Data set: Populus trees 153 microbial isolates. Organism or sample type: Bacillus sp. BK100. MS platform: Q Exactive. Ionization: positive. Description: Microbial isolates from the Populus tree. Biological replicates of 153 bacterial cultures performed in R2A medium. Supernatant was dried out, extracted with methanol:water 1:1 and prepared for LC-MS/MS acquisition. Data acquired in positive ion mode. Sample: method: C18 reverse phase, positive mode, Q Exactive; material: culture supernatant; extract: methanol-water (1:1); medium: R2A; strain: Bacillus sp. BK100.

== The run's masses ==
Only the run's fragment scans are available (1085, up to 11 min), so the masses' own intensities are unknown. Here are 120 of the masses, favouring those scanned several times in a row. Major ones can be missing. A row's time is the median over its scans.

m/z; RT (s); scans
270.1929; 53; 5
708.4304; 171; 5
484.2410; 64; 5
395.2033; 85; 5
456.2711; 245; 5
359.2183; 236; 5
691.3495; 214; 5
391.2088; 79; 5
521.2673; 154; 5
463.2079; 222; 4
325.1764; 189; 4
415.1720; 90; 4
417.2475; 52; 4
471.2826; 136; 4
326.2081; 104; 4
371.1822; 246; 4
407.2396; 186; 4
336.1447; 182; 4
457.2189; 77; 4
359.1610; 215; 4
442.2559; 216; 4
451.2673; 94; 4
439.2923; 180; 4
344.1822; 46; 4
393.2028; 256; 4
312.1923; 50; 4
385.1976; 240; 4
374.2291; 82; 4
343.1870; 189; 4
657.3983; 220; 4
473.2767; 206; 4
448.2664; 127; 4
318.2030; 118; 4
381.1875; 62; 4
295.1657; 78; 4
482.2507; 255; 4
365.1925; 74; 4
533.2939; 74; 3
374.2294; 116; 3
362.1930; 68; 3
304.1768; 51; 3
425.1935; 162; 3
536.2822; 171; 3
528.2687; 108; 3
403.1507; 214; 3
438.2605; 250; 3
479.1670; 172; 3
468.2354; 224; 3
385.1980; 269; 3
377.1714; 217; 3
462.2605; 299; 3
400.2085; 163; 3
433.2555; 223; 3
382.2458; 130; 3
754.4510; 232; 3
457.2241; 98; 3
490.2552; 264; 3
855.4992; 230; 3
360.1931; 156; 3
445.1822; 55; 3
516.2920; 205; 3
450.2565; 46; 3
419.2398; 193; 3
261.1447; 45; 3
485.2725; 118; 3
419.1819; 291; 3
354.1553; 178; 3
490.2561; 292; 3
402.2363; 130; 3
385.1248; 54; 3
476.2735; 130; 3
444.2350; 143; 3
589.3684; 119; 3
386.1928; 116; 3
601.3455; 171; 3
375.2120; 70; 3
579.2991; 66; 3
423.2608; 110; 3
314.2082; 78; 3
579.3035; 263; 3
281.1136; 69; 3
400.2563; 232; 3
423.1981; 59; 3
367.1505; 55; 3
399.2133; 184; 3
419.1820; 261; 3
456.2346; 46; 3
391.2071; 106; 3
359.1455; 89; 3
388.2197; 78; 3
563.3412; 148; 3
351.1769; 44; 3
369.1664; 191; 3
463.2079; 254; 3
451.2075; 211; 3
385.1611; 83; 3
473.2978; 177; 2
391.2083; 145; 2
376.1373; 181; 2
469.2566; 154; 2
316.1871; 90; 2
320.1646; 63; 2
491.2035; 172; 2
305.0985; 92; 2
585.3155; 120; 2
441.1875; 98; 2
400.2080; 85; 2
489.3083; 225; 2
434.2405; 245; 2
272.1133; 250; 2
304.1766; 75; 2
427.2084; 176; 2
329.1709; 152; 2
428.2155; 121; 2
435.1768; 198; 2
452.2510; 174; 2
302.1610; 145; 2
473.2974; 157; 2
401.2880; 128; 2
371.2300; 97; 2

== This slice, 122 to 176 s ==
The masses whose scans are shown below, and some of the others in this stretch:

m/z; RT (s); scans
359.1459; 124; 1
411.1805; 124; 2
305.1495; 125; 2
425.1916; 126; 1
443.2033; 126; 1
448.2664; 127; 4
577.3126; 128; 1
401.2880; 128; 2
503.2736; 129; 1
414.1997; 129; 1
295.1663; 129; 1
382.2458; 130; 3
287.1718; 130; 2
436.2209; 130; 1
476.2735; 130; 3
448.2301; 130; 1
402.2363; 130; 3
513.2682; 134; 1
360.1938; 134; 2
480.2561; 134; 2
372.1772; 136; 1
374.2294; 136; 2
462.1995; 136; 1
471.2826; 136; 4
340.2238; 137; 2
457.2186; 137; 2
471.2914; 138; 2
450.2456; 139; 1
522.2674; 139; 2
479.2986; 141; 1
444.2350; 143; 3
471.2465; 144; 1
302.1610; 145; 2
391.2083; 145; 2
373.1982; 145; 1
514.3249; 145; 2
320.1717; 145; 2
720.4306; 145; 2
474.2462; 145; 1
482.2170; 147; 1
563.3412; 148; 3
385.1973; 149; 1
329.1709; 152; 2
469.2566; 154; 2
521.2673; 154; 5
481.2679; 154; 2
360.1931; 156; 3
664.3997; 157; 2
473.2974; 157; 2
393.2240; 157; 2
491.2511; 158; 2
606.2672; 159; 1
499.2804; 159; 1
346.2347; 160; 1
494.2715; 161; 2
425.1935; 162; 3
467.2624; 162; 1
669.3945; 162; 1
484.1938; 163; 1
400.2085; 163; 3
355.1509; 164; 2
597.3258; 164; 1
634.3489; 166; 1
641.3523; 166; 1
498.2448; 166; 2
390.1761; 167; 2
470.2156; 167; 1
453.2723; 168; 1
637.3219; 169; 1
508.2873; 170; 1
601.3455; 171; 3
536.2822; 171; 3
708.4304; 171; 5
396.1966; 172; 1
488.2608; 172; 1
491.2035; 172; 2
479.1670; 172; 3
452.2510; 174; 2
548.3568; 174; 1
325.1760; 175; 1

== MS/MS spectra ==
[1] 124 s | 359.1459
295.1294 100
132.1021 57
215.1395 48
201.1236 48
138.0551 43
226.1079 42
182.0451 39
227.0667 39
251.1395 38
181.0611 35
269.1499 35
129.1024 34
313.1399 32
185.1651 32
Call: Tentative composition C15H23N2O8+.
Assigned peaks: 132.1021 C6H14NO2+ | 138.0551 C7H8NO2+ | 181.0611 C8H9N2O3+ (loss of C7H14O5) | 182.0451 C8H8NO4+ (loss of C7H15NO4) | 201.1236 C9H17N2O3+ (loss of C6H6O5) | 215.1395 C10H19N2O3+ (loss of C5H4O5) | 226.1079 C11H16NO4+ (loss of C4H7NO4) | 227.0667 C9H11N2O5+ (loss of C6H12O3) | 251.1395 C13H19N2O3+ (loss of C2H4O5) | 269.1499 C13H21N2O4+ (loss of C2H2O4) | 295.1294 C14H19N2O5+ (loss of CH2O2 + H2O) | 313.1399 C14H21N2O6+ (loss of CH2O2)

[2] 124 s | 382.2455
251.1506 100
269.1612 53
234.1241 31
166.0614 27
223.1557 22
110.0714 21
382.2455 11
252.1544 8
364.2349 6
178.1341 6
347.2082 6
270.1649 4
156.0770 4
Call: Tentatively CCC(C)C(N)C(=O)NC(Cc1cnc[nH]1)C(=O)NC(CC(C)C)C(=O)O or a related isomer (C18H31N5O4, [M+H]+). Likely class: Polypeptides.
Assigned peaks: 110.0714 C5H8N3+ | 166.0614 C7H8N3O2+ | 178.1341 C10H16N3+ | 223.1557 C11H19N4O+ (loss of C7H13NO3) | 234.1241 C12H16N3O2+ (loss of C6H16N2O2) | 251.1506 C12H19N4O2+ (loss of C6H13NO2) | 269.1612 C12H21N4O3+ (loss of C6H11NO) | 347.2082 C18H27N4O3+ (loss of H2O + NH3) | 364.2349 C18H30N5O3+ (loss of H2O) | 382.2455 C18H32N5O4+ (precursor)

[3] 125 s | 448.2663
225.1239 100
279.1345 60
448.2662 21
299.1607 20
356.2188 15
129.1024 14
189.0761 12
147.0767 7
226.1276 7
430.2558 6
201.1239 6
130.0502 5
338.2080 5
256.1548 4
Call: C20H38N3O8+; most likely C20H37N3O8 as [M+H]+. No structure assigned.
Assigned peaks: 130.0502 C5H8NO3+ | 147.0767 C5H11N2O3+ | 189.0761 C8H13O5+ | 201.1239 C9H17N2O3+ | 225.1239 C11H17N2O3+ | 256.1548 C13H22NO4+ (loss of C7H16N2O4) | 299.1607 C14H23N2O5+ (loss of C6H15NO3) | 338.2080 C17H28N3O4+ | 356.2188 C17H30N3O5+ (loss of C3H8O3) | 430.2558 C20H36N3O7+ (loss of H2O) | 448.2662 C20H38N3O8+ (precursor)

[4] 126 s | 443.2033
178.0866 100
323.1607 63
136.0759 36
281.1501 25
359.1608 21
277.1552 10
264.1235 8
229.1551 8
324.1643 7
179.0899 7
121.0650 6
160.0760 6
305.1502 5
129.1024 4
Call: C20H31N2O9+; most likely C20H30N2O9 as [M+H]+. No structure assigned.
Assigned peaks: 121.0650 C8H9O+ | 136.0759 C8H10NO+ | 160.0760 C10H10NO+ | 178.0866 C10H12NO2+ | 229.1551 C11H21N2O3+ | 264.1235 C14H18NO4+ (loss of C6H13NO5) | 277.1552 C15H21N2O3+ (loss of C5H10O6) | 281.1501 C14H21N2O4+ (loss of C6H10O5) | 305.1502 C16H21N2O4+ (loss of C4H10O5) | 323.1607 C16H23N2O5+ (loss of C4H8O4) | 359.1608 C19H23N2O5+

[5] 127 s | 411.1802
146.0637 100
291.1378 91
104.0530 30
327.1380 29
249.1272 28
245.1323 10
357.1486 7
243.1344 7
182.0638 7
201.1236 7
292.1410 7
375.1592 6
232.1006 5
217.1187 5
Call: C16H31N2O8S+; most likely C16H30N2O8S as [M+H]+. No structure assigned.
Assigned peaks: 104.0530 C4H10NS+ | 146.0637 C6H12NOS+ | 182.0638 C9H12NOS+ | 201.1236 C9H17N2O3+ | 217.1187 C9H17N2O4+ (loss of C7H14O4S) | 232.1006 C10H18NO3S+ (loss of C6H13NO5) | 243.1344 C11H19N2O4+ (loss of C5H12O4S) | 245.1323 C11H21N2O2S+ (loss of C5H10O6) | 249.1272 C10H21N2O3S+ (loss of C6H10O5) | 291.1378 C12H23N2O4S+ (loss of C4H8O4) | 327.1380 C15H23N2O4S+ | 357.1486 C16H25N2O5S+ (loss of 3 H2O) | 375.1592 C16H27N2O6S+ (loss of 2 H2O)

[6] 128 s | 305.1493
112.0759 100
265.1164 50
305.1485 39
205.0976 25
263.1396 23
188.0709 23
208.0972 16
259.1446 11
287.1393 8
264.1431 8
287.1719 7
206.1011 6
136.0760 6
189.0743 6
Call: Tentative composition C16H21N2O4+. Possibly formed in the source.
Assigned peaks: 112.0759 C6H10NO+ (loss of C10H11NO3) | 136.0760 C8H10NO+ (loss of C8H11NO3) | 188.0709 C11H10NO2+ (loss of C5H11NO2) | 205.0976 C11H13N2O2+ (loss of C5H8O2) | 208.0972 C11H14NO3+ (loss of C5H7NO) | 259.1446 C15H19N2O2+ (loss of CH2O2) | 263.1396 C14H19N2O3+ (loss of C2H2O) | 287.1393 C16H19N2O3+ (loss of H2O) | 305.1485 C16H21N2O4+ (precursor)

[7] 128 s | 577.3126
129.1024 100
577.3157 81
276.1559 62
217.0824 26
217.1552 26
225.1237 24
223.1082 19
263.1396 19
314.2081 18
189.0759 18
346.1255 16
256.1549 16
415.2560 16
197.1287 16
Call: Unassigned.

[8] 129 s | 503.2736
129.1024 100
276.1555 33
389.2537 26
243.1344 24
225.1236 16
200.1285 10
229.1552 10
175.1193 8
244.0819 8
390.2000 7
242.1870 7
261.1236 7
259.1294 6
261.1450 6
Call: Unassigned.

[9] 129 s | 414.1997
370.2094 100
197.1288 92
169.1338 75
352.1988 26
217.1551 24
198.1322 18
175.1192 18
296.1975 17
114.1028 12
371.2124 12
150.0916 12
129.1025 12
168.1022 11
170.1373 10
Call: C20H29N3NaO5+; most likely C20H29N3O5 as [M+Na]+. No structure assigned. Another ion of the same compound would help confirm this.
Assigned peaks: 114.1028 C5H12N3+ | 150.0916 C9H12NO+ | 168.1022 C9H14NO2+ | 169.1338 C9H17N2O+ | 197.1288 C10H17N2O2+ | 217.1551 C10H21N2O3+ (loss of C10H8NNaO2) | 296.1975 C15H26N3O3+ (loss of C5H3NaO2) | 352.1988 C19H27N3NaO2+ (loss of CH2O3) | 370.2094 C19H29N3NaO3+ (loss of CO2)

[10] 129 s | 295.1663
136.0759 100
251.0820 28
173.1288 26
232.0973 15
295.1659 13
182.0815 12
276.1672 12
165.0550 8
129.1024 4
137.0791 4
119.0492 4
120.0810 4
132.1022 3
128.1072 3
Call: Tentatively H-Tyr-Leu-OH, CC(C)CC(NC(=O)C(N)Cc1ccc(O)cc1)C(=O)O or a related isomer (C15H22N2O4, [M+H]+). Likely class: Carboxylic acids and derivatives.
Assigned peaks: 136.0759 C8H10NO+ (loss of C7H13NO3) | 165.0550 C9H9O3+ (loss of C6H14N2O) | 173.1288 C8H17N2O2+ (loss of C7H6O2) | 182.0815 C9H12NO3+ (loss of C6H11NO) | 232.0973 C13H14NO3+ | 295.1659 C15H23N2O4+ (precursor)

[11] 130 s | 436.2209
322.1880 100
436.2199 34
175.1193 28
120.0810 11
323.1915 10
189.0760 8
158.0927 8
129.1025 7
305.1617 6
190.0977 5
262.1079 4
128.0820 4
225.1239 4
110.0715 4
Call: Tentative composition C20H30N5O6+.
Assigned peaks: 128.0820 C5H10N3O+ | 158.0927 C6H12N3O2+ | 175.1193 C6H15N4O2+ | 189.0760 C8H13O5+ | 190.0977 C10H12N3O+ | 262.1079 C14H16NO4+ (loss of C6H14N4O2) | 305.1617 C15H21N4O3+ (loss of C5H9NO3) | 322.1880 C15H24N5O3+ (loss of C5H6O3) | 436.2199 C20H30N5O6+ (precursor)

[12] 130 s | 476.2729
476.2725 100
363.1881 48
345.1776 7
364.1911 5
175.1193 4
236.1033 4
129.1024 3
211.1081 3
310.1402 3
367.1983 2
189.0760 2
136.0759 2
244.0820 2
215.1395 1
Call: Unassigned.

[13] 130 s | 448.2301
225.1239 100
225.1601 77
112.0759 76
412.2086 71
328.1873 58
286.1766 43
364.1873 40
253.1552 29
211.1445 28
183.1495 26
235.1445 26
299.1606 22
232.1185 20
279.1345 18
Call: C19H34N3O9+; most likely C19H33N3O9 as [M+H]+. No structure assigned.
Assigned peaks: 112.0759 C6H10NO+ | 183.1495 C10H19N2O+ | 211.1445 C11H19N2O2+ | 225.1239 C11H17N2O3+ | 225.1601 C12H21N2O2+ | 232.1185 C10H18NO5+ | 235.1445 C13H19N2O2+ | 253.1552 C13H21N2O3+ (loss of C6H13NO6) | 286.1766 C13H24N3O4+ (loss of C6H10O5) | 299.1606 C14H23N2O5+ (loss of C5H11NO4) | 328.1873 C15H26N3O5+ (loss of C4H8O4) | 364.1873 C18H26N3O5+ | 412.2086 C19H30N3O7+ (loss of 2 H2O)

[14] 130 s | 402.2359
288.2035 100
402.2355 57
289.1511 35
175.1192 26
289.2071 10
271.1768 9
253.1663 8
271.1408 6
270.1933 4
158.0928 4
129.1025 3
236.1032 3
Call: Tentative composition C17H32N5O6+.
Assigned peaks: 175.1192 C6H15N4O2+ | 253.1663 C12H21N4O2+ (loss of C5H11NO4) | 270.1933 C12H24N5O2+ (loss of C5H8O4) | 271.1408 C11H19N4O4+ (loss of C6H13NO2) | 271.1768 C12H23N4O3+ (loss of C5H9NO3) | 288.2035 C12H26N5O3+ (loss of C5H6O3) | 289.1511 C11H21N4O5+ (loss of C6H11NO) | 402.2355 C17H32N5O6+ (precursor)

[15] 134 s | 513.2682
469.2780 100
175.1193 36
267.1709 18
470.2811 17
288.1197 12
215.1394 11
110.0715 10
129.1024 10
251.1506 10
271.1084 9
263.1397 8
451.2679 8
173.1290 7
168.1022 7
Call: Losses from the precursor: CO2 to 469.2780. Small ions: 173.1290 C8H17N2O2+, 110.0715 C5H8N3+.

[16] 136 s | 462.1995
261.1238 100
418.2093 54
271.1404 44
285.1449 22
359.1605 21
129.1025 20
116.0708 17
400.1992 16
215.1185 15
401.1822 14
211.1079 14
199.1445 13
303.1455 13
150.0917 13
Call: Losses from the precursor: CO2 to 418.2093. Small ions: 150.0917 C9H12NO+, 116.0708 C5H10NO2+.

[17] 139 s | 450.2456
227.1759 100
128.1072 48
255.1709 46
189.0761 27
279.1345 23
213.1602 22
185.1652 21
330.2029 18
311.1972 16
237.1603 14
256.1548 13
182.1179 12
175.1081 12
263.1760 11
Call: Small ions: 128.1072 C7H14NO+.

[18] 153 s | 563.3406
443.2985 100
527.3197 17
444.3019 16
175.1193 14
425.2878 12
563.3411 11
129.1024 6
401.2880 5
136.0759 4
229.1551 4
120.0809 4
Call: Losses from the precursor: 2 H2O to 527.3197.

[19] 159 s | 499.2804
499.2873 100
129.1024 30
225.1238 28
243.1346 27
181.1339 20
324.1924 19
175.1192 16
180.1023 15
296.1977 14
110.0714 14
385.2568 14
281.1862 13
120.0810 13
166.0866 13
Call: Small ions: 166.0866 C9H12NO2+, 110.0714 C5H8N3+. Often a marker: 110.0714 (histidine immonium); isomers are possible.

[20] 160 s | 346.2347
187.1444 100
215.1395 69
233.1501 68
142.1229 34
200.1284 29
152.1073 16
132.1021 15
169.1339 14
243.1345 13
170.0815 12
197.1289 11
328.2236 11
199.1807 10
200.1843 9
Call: Tentatively Thr-Leu-Ile, CCC(C)C(NC(=O)C(CC(C)C)NC(=O)C(N)C(C)O)C(=O)O or a related isomer (C16H31N3O5, [M+H]+).
Assigned peaks: 132.1021 C6H14NO2+ | 142.1229 C8H16NO+ | 152.1073 C9H14NO+ (loss of C7H18N2O4) | 169.1339 C9H17N2O+ (loss of C7H15NO4) | 170.0815 C8H12NO3+ (loss of C8H20N2O2) | 187.1444 C9H19N2O2+ (loss of C7H13NO3) | 197.1289 C10H17N2O2+ (loss of C6H15NO3) | 199.1807 C11H23N2O+ (loss of C5H9NO4) | 200.1284 C10H18NO3+ (loss of C6H14N2O2) | 215.1395 C10H19N2O3+ (loss of C6H13NO2) | 233.1501 C10H21N2O4+ (loss of C6H11NO) | 243.1345 C11H19N2O4+ (loss of C5H13NO) | 328.2236 C16H30N3O4+ (loss of H2O)

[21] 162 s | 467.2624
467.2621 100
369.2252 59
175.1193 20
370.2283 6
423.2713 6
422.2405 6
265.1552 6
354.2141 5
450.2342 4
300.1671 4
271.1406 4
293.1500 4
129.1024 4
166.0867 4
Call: Tentative composition C21H35N6O6+.
Assigned peaks: 166.0867 C9H12NO2+ | 175.1193 C6H15N4O2+ | 265.1552 C14H21N2O3+ | 271.1406 C11H19N4O4+ (loss of C10H16N2O2) | 293.1500 C15H21N2O4+ (loss of C6H14N4O2) | 300.1671 C12H22N5O4+ (loss of C9H13NO2) | 354.2141 C16H28N5O4+ (loss of C5H7NO2) | 369.2252 C16H29N6O4+ (loss of C5H6O2) | 422.2405 C20H32N5O5+ (loss of CH3NO) | 423.2713 C20H35N6O4+ (loss of CO2) | 450.2342 C21H32N5O6+ (loss of NH3) | 467.2621 C21H35N6O6+ (precursor)

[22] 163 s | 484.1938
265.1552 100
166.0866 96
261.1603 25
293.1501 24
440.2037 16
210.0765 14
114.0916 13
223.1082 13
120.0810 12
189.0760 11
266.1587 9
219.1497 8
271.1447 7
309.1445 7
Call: Losses from the precursor: CO2 to 440.2037. Small ions: 166.0866 C9H12NO2+, 114.0916 C6H12NO+.

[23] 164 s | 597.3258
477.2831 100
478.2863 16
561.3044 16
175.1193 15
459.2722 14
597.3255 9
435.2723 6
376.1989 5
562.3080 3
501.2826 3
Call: Losses from the precursor: 2 H2O to 561.3044.

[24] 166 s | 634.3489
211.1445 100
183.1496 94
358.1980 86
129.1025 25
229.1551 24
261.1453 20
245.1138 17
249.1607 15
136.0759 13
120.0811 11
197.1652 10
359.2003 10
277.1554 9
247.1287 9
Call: Small ions: 136.0759 C8H10NO+. Tentative formulas, best first: C36H48N3O7+, score 0.16.

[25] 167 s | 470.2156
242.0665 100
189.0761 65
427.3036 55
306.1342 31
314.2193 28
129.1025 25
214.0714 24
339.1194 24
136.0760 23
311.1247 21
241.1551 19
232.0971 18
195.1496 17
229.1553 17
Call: Small ions: 136.0760 C8H10NO+. Often a marker: 136.0760 (tyrosine immonium); isomers are possible.

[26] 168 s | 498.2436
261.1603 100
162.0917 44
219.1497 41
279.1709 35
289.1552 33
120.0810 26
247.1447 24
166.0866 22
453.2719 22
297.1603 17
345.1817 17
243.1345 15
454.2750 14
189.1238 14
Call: C23H36N3O9+; most likely C23H35N3O9 as [M+H]+. No structure assigned.
Assigned peaks: 162.0917 C10H12NO+ | 166.0866 C9H12NO2+ | 189.1238 C8H17N2O3+ | 219.1497 C13H19N2O+ | 243.1345 C11H19N2O4+ | 247.1447 C14H19N2O2+ | 261.1603 C15H21N2O2+ | 279.1709 C15H23N2O3+ | 289.1552 C16H21N2O3+ | 345.1817 C19H25N2O4+ (loss of C4H11NO5)

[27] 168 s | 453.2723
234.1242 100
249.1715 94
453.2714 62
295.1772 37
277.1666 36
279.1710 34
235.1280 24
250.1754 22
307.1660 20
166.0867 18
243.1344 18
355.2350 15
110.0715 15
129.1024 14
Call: Small ions: 166.0867 C9H12NO2+, 110.0715 C5H8N3+. Tentative formulas, best first: C22H37N4O6+, score 0.13.

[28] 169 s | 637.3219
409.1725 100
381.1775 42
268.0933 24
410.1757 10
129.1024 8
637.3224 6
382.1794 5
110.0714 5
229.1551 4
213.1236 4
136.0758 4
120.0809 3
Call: C29H45N6O10+; most likely C29H44N6O10 as [M+H]+. No structure assigned. This scan alone may not settle the call.
Assigned peaks: 110.0714 C5H8N3+ | 213.1236 C10H17N2O3+ | 229.1551 C11H21N2O3+ | 268.0933 C11H14N3O5+ | 381.1775 C17H25N4O6+ | 409.1725 C18H25N4O7+ | 637.3224 C29H45N6O10+ (precursor)

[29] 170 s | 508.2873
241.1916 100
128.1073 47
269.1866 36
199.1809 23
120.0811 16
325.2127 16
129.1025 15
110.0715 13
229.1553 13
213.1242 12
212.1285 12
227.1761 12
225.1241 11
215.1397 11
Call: Small ions: 128.1073 C7H14NO+, 110.0715 C5H8N3+. Tentative formulas, best first: C22H42N3O10+, score 0.17.

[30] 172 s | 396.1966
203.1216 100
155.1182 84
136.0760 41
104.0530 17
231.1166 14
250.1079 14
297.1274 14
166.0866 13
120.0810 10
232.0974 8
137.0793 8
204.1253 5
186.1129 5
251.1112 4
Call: Likely Val-Met-Phe, CSCCC(NC(=O)C(N)C(C)C)C(=O)NC(Cc1ccccc1)C(=O)O or a close isomer (C19H29N3O4S, [M+H]+).
Assigned peaks: 104.0530 C4H10NS+ | 136.0760 C8H10NO+ | 155.1182 C8H15N2O+ | 166.0866 C9H12NO2+ | 186.1129 C9H16NO3+ | 203.1216 C9H19N2OS+ (loss of C10H11NO3) | 232.0974 C13H14NO3+ (loss of C6H16N2OS) | 250.1079 C13H16NO4+ (loss of C6H14N2S) | 297.1274 C14H21N2O3S+ (loss of C5H9NO)

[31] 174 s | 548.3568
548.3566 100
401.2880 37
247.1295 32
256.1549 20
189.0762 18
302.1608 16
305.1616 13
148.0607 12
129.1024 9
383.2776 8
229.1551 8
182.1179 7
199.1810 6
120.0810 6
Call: C27H46N7O5+; most likely C27H45N7O5 as [M+H]+. No structure assigned.
Assigned peaks: 148.0607 C5H10NO4+ | 182.1179 C10H16NO2+ | 189.0762 C8H13O5+ | 199.1810 C11H23N2O+ | 229.1551 C11H21N2O3+ | 302.1608 C15H20N5O2+ | 305.1616 C15H21N4O3+ | 383.2776 C18H35N6O3+ (loss of C9H11NO2) | 401.2880 C18H37N6O4+ (loss of C9H9NO) | 548.3566 C27H46N7O5+ (precursor)

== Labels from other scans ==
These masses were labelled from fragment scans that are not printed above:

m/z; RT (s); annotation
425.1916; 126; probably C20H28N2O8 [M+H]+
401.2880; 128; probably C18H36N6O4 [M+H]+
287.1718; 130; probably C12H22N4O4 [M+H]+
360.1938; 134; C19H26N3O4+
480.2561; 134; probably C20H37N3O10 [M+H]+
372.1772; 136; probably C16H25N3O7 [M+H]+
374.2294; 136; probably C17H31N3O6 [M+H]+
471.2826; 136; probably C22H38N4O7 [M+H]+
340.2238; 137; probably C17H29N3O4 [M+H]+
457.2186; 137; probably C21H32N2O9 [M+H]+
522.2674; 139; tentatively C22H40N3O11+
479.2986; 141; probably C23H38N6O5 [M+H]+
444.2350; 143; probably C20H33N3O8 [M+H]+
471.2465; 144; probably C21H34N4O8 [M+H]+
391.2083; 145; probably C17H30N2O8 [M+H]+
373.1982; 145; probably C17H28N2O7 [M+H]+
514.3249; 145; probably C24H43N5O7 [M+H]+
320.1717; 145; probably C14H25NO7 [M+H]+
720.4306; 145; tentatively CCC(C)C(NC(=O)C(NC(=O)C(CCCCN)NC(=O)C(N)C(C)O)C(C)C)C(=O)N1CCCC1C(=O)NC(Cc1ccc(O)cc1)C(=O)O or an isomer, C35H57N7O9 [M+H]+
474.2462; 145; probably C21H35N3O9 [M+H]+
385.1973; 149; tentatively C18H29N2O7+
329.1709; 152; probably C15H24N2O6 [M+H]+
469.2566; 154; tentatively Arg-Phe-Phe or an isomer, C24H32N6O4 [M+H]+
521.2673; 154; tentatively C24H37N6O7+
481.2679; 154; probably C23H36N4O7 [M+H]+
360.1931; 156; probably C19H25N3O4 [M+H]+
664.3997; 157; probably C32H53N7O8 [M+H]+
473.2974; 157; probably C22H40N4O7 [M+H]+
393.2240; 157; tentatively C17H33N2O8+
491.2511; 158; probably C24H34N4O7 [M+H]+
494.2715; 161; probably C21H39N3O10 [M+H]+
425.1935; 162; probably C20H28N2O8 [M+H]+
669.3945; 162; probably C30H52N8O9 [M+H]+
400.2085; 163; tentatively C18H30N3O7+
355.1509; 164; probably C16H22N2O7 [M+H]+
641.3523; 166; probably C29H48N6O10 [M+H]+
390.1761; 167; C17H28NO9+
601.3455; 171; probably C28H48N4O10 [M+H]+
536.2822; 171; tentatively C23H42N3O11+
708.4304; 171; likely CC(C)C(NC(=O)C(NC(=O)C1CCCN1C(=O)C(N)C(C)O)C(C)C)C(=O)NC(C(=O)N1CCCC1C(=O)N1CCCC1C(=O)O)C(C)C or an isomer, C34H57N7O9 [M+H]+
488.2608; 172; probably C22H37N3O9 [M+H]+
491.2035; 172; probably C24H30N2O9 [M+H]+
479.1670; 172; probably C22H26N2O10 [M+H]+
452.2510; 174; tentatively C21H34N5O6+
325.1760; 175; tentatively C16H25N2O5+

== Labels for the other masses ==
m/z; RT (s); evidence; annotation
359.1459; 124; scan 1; tentatively C15H23N2O8+
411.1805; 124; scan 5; probably C16H30N2O8S [M+H]+
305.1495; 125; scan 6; tentatively C16H21N2O4+
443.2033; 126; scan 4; probably C20H30N2O9 [M+H]+
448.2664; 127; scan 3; probably C20H37N3O8 [M+H]+
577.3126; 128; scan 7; unknown
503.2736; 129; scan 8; unknown
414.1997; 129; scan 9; probably C20H29N3O5 [M+Na]+
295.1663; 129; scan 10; tentatively H-Tyr-Leu-OH or an isomer, C15H22N2O4 [M+H]+
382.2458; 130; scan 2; tentatively CCC(C)C(N)C(=O)NC(Cc1cnc[nH]1)C(=O)NC(CC(C)C)C(=O)O or an isomer, C18H31N5O4 [M+H]+
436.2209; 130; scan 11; tentatively C20H30N5O6+
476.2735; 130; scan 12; unknown
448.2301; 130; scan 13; probably C19H33N3O9 [M+H]+
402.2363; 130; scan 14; tentatively C17H32N5O6+
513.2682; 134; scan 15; unknown
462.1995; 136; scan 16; unknown
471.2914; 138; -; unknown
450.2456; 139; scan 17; unknown
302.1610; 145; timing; probably [M+H-H2O]+ of the molecule that gives 320.1717 (C14H25NO7)
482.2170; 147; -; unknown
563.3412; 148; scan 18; unknown
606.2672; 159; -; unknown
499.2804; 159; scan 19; unknown
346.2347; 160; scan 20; tentatively Thr-Leu-Ile or an isomer, C16H31N3O5 [M+H]+
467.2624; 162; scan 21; tentatively C21H35N6O6+
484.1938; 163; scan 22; unknown
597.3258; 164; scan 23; unknown
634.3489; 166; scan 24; unknown
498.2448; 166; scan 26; probably C23H35N3O9 [M+H]+
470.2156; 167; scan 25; unknown
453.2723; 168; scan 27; unknown
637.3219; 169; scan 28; probably C29H44N6O10 [M+H]+
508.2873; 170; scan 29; unknown
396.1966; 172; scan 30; likely Val-Met-Phe or an isomer, C19H29N3O4S [M+H]+
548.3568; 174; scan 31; probably C27H45N7O5 [M+H]+

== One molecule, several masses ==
- At 145 s, 2 masses probably come from one molecule, C14H25NO7: 320.1717 [M+H]+ and 302.1610 [M+H-H2O]+.